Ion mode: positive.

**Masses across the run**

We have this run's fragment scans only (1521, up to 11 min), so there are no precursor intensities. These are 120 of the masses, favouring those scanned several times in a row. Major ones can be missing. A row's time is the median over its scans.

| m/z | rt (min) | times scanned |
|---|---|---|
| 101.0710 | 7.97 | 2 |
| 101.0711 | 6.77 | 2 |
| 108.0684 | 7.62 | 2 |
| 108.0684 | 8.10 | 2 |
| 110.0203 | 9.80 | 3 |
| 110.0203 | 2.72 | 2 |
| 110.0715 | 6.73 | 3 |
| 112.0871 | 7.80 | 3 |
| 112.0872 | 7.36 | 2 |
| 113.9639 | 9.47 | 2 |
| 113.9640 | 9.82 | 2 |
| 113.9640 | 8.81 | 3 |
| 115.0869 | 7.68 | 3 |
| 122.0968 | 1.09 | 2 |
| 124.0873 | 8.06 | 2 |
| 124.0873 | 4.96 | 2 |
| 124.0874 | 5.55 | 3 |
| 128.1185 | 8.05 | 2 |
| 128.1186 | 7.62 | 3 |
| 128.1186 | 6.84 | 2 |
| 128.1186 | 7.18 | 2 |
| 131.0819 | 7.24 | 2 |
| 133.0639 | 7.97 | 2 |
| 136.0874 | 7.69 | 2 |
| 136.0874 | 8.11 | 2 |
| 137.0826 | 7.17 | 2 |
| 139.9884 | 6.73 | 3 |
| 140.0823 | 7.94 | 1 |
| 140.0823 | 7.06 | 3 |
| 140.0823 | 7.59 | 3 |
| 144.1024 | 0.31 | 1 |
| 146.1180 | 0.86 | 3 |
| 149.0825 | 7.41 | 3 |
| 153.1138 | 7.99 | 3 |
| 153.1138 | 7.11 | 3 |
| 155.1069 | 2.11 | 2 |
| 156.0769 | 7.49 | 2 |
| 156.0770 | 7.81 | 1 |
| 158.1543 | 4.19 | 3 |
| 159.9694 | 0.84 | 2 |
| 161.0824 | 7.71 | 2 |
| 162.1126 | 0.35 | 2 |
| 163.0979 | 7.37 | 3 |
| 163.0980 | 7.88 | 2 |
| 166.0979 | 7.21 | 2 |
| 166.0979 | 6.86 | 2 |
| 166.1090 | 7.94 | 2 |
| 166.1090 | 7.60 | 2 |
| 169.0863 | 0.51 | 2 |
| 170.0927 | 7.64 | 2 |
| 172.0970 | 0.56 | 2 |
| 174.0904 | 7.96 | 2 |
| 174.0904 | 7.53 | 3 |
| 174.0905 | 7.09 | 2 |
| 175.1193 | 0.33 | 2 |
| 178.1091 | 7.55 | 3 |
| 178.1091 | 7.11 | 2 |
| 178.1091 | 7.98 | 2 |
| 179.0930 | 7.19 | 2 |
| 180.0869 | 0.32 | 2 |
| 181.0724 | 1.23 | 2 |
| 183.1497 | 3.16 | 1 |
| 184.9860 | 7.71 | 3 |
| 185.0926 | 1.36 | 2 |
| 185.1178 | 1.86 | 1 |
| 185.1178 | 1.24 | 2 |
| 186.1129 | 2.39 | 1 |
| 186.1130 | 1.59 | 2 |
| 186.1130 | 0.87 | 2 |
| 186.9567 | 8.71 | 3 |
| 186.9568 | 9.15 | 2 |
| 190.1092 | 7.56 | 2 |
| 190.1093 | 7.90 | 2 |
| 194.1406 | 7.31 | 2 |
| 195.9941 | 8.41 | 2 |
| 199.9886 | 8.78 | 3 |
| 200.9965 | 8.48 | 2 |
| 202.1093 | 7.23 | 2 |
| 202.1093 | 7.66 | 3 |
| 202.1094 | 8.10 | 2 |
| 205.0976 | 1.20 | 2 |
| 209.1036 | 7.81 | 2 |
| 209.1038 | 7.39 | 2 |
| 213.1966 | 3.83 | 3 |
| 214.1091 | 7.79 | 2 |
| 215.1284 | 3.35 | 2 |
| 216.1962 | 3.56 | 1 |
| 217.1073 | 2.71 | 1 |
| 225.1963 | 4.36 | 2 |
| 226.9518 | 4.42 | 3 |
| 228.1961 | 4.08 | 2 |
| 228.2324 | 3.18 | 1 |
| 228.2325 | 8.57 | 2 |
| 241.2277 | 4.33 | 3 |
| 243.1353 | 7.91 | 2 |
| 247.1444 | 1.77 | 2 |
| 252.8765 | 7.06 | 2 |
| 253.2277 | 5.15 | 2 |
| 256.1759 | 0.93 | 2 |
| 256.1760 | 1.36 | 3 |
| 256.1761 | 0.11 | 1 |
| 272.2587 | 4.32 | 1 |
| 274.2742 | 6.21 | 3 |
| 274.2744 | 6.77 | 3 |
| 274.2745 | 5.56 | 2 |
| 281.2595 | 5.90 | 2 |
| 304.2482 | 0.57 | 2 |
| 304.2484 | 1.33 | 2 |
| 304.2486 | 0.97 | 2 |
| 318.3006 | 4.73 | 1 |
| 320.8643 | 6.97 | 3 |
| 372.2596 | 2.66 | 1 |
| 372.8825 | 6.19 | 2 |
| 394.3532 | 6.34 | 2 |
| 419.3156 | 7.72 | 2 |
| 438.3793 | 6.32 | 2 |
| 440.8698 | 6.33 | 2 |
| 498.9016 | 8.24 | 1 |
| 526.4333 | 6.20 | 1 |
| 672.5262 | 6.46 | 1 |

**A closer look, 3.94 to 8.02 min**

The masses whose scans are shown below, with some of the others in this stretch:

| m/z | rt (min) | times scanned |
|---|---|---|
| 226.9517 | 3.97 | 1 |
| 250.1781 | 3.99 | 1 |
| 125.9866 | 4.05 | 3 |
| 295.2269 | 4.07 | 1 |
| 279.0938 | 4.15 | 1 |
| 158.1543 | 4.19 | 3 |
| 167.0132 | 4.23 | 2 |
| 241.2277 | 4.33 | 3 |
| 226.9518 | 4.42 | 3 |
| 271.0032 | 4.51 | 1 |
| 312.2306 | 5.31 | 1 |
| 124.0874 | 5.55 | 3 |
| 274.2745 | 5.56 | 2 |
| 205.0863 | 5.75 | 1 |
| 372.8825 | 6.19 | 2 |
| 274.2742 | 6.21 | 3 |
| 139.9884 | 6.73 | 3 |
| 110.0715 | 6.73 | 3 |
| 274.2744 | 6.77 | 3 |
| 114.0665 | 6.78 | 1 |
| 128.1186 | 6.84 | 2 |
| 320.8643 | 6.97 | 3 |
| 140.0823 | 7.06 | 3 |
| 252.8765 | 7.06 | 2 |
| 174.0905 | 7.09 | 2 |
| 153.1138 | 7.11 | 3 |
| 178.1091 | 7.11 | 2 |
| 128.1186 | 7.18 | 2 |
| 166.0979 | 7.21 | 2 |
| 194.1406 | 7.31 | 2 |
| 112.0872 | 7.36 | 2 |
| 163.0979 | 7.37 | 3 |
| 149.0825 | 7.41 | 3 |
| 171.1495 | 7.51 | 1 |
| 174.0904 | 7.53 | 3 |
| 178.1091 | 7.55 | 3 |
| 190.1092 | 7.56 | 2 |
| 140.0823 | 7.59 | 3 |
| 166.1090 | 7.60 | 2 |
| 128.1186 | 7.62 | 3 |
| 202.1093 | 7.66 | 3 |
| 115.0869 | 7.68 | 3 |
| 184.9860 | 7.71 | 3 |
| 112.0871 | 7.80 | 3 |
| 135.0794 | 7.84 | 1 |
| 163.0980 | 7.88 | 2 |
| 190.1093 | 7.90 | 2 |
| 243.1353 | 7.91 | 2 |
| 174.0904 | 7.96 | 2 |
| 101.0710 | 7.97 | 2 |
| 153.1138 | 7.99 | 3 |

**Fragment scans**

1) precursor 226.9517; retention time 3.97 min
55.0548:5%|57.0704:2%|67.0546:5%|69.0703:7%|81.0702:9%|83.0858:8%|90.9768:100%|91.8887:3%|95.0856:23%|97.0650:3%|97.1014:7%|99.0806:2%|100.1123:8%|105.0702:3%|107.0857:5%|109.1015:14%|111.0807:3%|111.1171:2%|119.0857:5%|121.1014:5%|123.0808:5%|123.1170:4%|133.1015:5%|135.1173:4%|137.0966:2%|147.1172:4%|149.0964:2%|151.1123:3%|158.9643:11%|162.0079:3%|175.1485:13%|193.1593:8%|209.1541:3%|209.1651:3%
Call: Reads as salt cluster ion. (p = 0.95)

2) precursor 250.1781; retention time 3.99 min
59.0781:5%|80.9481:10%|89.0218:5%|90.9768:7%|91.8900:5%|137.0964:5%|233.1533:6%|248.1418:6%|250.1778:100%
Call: Ion formula probably C13H25NNaO2+. Another ion of the same compound would help confirm this.

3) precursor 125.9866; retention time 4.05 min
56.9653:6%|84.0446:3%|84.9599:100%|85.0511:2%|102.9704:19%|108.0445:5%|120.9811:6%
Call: Probably not a sample metabolite as such: calcium adduct ion, CaC3H4NO2+. (p = 0.65)

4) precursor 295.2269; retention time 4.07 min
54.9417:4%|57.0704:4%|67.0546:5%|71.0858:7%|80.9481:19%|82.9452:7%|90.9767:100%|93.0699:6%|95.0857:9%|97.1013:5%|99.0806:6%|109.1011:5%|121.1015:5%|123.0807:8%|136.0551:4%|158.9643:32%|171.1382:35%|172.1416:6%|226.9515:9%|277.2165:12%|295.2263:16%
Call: Composition C18H31O3+; not identified further. A better scan would help confirm this. Much of the strong signal is not assigned to this ion.

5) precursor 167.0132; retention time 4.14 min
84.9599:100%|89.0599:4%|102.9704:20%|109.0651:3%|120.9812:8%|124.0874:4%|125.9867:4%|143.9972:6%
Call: Reads as inorganic or metal-containing ion. (p = 0.80)

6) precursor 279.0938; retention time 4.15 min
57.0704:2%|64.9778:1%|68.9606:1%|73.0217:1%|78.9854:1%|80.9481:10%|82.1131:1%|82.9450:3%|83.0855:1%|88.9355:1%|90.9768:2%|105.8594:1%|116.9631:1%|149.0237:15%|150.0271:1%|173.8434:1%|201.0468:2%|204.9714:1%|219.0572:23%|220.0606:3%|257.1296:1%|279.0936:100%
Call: Ion formula probably C18H16OP+. A better scan would help confirm this.

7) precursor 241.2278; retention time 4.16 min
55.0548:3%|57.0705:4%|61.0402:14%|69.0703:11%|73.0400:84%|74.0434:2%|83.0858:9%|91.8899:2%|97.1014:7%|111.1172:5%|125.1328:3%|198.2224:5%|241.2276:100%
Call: Likely formula C14H28N2O ([M+H]+, ion C14H29N2O+). (p = 0.90).
Possible structures for C14H28N2O [M+H]+ (probability): 4-undecylimidazolidin-2-one, CCCCCCCCCCCC1CNC(=O)N1: 0.08; 5,5-dipentyl-1,3-diazinan-2-one, CCCCCC1(CCCCC)CNC(=O)NC1: 0.07; 4,5,6-tri(propan-2-yl)-1,3-diazepan-2-one, CC(C)C1CNC(=O)NC(C(C)C)C1C(C)C: 0.04; CCCCCC1(CCCCC)CCNC(=O)N1 (in silico): 0.03; not listed: 0.78
Peak assignments: m/z 241.2276 C14H29N2O+ (precursor); m/z 198.2224 C13H28N+ (HNCO lost); m/z 111.1172 C8H15+; m/z 97.1014 C7H13+; m/z 83.0858 C6H11+; m/z 73.0400 C2H5N2O+; m/z 69.0703 C5H9+; m/z 57.0705 C4H9+

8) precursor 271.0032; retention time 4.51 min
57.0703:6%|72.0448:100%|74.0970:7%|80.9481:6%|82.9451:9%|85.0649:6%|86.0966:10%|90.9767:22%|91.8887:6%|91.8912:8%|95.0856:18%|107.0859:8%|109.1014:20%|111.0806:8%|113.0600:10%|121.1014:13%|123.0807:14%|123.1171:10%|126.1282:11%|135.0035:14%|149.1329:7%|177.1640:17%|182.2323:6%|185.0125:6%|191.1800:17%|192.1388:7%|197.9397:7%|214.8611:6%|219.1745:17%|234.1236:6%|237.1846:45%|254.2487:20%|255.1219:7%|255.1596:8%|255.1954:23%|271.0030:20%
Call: Ion formula probably C10H11N2OS3+. A better scan would help confirm this. Much of the strong signal is not assigned to this ion.

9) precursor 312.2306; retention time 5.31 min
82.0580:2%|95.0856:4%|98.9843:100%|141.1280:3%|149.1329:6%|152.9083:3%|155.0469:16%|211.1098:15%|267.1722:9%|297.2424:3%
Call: Likely formula C14H31O4P ([M+NH4]+, ion C14H35NO4P+). (p = 0.72). Class: Organic phosphoric acids and derivatives.
Possible structures for C14H31O4P [M+NH4]+ (probability): dibutyl hexyl phosphate, CCCCCCOP(=O)(OCCCC)OCCCC: 0.11; butyl ethyl octyl phosphate, CCCCCCCCOP(=O)(OCC)OCCCC: 0.04; not listed: 0.85
Peak assignments: m/z 267.1722 C12H28O4P+ (C2H7N lost); m/z 211.1098 C8H20O4P+; m/z 155.0469 C4H12O4P+; m/z 149.1329 C11H17+; m/z 98.9843 H4O4P+; m/z 95.0856 C7H11+

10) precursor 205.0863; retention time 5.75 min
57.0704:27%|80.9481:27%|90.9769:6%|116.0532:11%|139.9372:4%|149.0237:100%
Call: Composition C12H13O3+; not identified further. (p = 1.00).
Peak assignments: m/z 149.0237 C8H5O3+ (C4H8 lost); m/z 57.0704 C4H9+

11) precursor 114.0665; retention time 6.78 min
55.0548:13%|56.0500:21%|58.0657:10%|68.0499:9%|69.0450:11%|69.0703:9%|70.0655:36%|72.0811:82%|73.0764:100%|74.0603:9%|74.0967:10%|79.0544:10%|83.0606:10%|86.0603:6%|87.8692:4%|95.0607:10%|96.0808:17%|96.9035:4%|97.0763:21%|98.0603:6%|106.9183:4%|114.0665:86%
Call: Ion formula probably C4H8N3O+.

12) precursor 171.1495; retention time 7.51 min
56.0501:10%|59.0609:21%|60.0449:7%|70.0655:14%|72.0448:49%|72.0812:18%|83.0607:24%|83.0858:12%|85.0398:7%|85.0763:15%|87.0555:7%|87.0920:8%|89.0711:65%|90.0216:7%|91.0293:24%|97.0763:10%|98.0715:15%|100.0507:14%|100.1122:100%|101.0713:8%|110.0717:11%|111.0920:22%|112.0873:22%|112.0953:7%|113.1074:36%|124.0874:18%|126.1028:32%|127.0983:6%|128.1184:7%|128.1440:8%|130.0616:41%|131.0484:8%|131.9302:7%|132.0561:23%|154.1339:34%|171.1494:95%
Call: Likely formula C9H18N2O ([M+H]+, ion C9H19N2O+). (p = 0.86).
Peak assignments: m/z 171.1494 C9H19N2O+ (precursor); m/z 128.1440 C8H18N+ (HNCO lost); m/z 113.1074 C6H13N2+ (C3H6O lost); m/z 111.0920 C6H11N2+ (C3H8O lost); m/z 101.0713 C4H9N2O+ (C5H10 lost); m/z 100.1122 C6H14N+ (C3H5NO lost); m/z 97.0763 C5H9N2+ (C4H10O lost); m/z 89.0711 C3H9N2O+ (C6H10 lost); m/z 87.0920 C4H11N2+ (C5H8O lost); m/z 87.0555 C3H7N2O+ (C6H12 lost); m/z 85.0763 C4H9N2+ (C5H10O lost); m/z 85.0398 C3H5N2O+ (C6H14 lost); m/z 83.0858 C6H11+ (C3H8N2O lost); m/z 83.0607 C4H7N2+ (C5H12O lost); m/z 72.0812 C4H10N+ (C5H9NO lost); m/z 72.0448 C3H6NO+ (C6H13N lost); m/z 70.0655 C4H8N+; m/z 60.0449 C2H6NO+; m/z 59.0609 C2H7N2+; m/z 56.0501 C3H6N+

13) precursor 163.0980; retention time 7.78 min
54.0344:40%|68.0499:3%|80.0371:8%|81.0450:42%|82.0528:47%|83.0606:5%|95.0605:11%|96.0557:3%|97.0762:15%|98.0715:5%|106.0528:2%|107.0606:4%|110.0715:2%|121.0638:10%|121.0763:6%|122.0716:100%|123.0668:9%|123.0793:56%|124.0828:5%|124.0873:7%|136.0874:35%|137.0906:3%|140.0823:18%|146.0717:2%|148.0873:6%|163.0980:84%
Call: Composition C8H11N4+; not identified further. (p = 1.00).
Peak assignments: m/z 163.0980 C8H11N4+ (precursor); m/z 136.0874 C7H10N3+ (HCN lost); m/z 124.0873 C6H10N3+ (C2HN lost); m/z 123.0793 C6H9N3+•; m/z 123.0668 C5H7N4+ (C3H4 lost); m/z 122.0716 C6H8N3+ (C2H3N lost); m/z 121.0763 C7H9N2+ (CH2N2 lost); m/z 121.0638 C6H7N3+•; m/z 107.0606 C6H7N2+ (C2H4N2 lost); m/z 98.0715 C4H8N3+ (C4H3N lost); m/z 97.0762 C5H9N2+ (C3H2N2 lost); m/z 95.0605 C5H7N2+ (C3H4N2 lost); m/z 83.0606 C4H7N2+ (C4H4N2 lost); m/z 81.0450 C4H5N2+ (C4H6N2 lost); m/z 54.0344 C3H4N+

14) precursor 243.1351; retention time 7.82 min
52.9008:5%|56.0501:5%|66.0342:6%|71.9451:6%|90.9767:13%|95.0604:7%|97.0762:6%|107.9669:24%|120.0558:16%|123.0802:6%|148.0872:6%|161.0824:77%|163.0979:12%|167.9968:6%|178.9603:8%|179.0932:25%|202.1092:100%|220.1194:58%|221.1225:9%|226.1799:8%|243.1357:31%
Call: Composition C12H15N6+; not identified further. Another ion of the same compound would help confirm this. (p = 0.95).
Peak assignments: m/z 243.1357 C12H15N6+ (precursor); m/z 202.1092 C10H12N5+ (C2H3N lost); m/z 163.0979 C8H11N4+ (C4H4N2 lost); m/z 161.0824 C8H9N4+ (C4H6N2 lost); m/z 148.0872 C8H10N3+ (C4H5N3 lost); m/z 120.0558 C6H6N3+; m/z 97.0762 C5H9N2+; m/z 95.0604 C5H7N2+; m/z 66.0342 C4H4N+; m/z 56.0501 C3H6N+

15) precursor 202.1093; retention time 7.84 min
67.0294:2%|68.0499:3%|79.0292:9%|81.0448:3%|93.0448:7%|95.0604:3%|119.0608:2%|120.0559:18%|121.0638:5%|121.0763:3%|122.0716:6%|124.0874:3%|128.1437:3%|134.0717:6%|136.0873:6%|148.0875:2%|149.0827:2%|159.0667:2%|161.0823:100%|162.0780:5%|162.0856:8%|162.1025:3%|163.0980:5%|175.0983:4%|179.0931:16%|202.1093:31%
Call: Composition C10H12N5+; not identified further. (p = 0.99).
Peak assignments: m/z 202.1093 C10H12N5+ (precursor); m/z 163.0980 C8H11N4+ (C2HN lost); m/z 162.0780 C7H8N5+ (C3H4 lost); m/z 161.0823 C8H9N4+ (C2H3N lost); m/z 136.0873 C7H10N3+ (C3H2N2 lost); m/z 134.0717 C7H8N3+ (C3H4N2 lost); m/z 122.0716 C6H8N3+ (C4H4N2 lost); m/z 120.0559 C6H6N3+ (C4H6N2 lost); m/z 93.0448 C5H5N2+; m/z 79.0292 C4H3N2+

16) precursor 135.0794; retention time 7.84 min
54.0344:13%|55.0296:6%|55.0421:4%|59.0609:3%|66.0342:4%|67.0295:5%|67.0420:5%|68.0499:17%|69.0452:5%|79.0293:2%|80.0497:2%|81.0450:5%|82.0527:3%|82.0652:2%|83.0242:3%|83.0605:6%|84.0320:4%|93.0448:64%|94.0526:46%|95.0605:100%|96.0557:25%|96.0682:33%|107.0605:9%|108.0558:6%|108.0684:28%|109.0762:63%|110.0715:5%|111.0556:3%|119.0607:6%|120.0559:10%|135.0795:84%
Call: Neutral losses: HCN to 108.0684. By mass alone: 120.0559 C6H6N3+, 119.0607 C7H7N2+, 108.0558 C5H6N3+, 107.0605 C6H7N2+, 96.0557 C4H6N3+, 95.0605 C5H7N2+, 93.0448 C5H5N2+, 81.0450 C4H5N2+, 68.0499 C4H6N+.

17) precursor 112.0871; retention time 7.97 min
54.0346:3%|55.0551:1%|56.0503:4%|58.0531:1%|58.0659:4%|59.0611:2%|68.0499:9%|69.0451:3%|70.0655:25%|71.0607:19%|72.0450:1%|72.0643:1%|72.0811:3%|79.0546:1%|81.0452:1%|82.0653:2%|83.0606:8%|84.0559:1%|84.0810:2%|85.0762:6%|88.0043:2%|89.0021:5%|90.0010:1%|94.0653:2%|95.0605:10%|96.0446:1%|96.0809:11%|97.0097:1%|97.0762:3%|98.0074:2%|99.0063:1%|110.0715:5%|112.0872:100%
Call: Composition C5H10N3+; not identified further. (p = 1.00).
Peak assignments: m/z 112.0872 C5H10N3+ (precursor); m/z 95.0605 C5H7N2+ (NH3 lost); m/z 85.0762 C4H9N2+ (HCN lost); m/z 83.0606 C4H7N2+ (CH3N lost); m/z 72.0811 C4H10N+ (CN2 lost); m/z 71.0607 C3H7N2+ (C2H3N lost); m/z 70.0655 C4H8N+ (CH2N2 lost); m/z 69.0451 C3H5N2+ (C2H5N lost); m/z 68.0499 C4H6N+ (CH4N2 lost); m/z 59.0611 C2H7N2+ (C3H3N lost); m/z 58.0659 C3H8N+ (C2H2N2 lost); m/z 56.0503 C3H6N+ (C2H4N2 lost); m/z 54.0346 C3H4N+ (C2H6N2 lost)

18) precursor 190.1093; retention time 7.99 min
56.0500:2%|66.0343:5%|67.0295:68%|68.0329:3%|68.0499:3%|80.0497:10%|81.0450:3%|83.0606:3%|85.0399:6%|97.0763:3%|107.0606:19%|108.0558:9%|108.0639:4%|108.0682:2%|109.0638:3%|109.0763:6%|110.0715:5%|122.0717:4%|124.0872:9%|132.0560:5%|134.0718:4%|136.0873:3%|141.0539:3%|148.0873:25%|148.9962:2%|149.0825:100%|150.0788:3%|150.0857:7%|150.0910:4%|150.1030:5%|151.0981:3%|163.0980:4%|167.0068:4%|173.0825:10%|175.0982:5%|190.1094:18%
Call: Composition C9H12N5+; not identified further. (p = 0.99).
Peak assignments: m/z 190.1094 C9H12N5+ (precursor); m/z 173.0825 C9H9N4+ (NH3 lost); m/z 163.0980 C8H11N4+ (HCN lost); m/z 150.1030 C8H12N3+ (CN2 lost); m/z 149.0825 C7H9N4+ (C2H3N lost); m/z 148.0873 C8H10N3+ (CH2N2 lost); m/z 132.0560 C7H6N3+ (C2H6N2 lost); m/z 124.0872 C6H10N3+ (C3H2N2 lost); m/z 122.0717 C6H8N3+ (C3H4N2 lost); m/z 110.0715 C5H8N3+ (C4H4N2 lost); m/z 109.0763 C6H9N2+ (C3H3N3 lost); m/z 108.0558 C5H6N3+ (C4H6N2 lost); m/z 107.0606 C6H7N2+ (C3H5N3 lost); m/z 80.0497 C5H6N+; m/z 67.0295 C3H3N2+; m/z 66.0343 C4H4N+

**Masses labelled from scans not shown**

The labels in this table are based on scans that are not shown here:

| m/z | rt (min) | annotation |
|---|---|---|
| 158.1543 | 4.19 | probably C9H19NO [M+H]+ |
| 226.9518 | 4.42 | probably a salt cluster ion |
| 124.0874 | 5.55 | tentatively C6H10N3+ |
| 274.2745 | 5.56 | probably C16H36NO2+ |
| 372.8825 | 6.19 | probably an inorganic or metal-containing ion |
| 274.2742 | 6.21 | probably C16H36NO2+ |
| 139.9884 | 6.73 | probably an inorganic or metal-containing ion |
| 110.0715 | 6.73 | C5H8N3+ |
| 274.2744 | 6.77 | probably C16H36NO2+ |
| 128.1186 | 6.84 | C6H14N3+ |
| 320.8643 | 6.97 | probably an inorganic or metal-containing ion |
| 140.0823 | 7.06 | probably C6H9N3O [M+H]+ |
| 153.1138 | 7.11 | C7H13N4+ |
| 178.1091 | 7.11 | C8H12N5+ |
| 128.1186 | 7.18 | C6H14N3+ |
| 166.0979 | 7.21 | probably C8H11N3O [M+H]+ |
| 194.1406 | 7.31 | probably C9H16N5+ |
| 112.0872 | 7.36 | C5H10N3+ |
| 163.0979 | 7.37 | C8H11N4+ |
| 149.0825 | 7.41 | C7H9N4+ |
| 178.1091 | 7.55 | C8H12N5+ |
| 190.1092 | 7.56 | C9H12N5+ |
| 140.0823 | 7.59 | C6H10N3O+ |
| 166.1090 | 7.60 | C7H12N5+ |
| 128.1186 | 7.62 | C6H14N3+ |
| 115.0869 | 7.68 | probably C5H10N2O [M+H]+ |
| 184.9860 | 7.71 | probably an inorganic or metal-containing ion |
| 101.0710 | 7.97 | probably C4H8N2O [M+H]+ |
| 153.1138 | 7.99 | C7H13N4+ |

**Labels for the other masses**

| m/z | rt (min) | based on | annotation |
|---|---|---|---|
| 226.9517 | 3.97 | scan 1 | probably a salt cluster ion |
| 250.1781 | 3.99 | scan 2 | tentatively C13H25NNaO2+ |
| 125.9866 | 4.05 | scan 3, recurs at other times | probably a calcium adduct ion (perhaps background, or a peak's tail) |
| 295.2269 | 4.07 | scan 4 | probably C18H31O3+ (the spectrum may be mixed) |
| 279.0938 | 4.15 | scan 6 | tentatively C18H16OP+ |
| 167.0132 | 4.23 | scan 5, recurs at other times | probably an inorganic or metal-containing ion (perhaps background, or a peak's tail) |
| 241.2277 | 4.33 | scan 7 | probably C14H28N2O [M+H]+ |
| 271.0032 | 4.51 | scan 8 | tentatively C10H11N2OS3+ (the spectrum may be mixed) |
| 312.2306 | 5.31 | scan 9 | probably C14H31O4P [M+NH4]+ |
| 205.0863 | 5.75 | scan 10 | C12H13O3+ |
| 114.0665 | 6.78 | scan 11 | tentatively C4H8N3O+ |
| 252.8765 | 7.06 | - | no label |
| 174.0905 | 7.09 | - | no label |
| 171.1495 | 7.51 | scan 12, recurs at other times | probably C9H18N2O [M+H]+ (perhaps background, or a peak's tail) |
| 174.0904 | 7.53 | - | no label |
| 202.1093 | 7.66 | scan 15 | C10H12N5+ |
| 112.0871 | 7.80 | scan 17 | C5H10N3+ |
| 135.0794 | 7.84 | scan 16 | no label |
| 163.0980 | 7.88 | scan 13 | C8H11N4+ |
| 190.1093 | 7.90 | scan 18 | C9H12N5+ |
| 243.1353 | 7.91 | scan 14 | probably C12H15N6+ |
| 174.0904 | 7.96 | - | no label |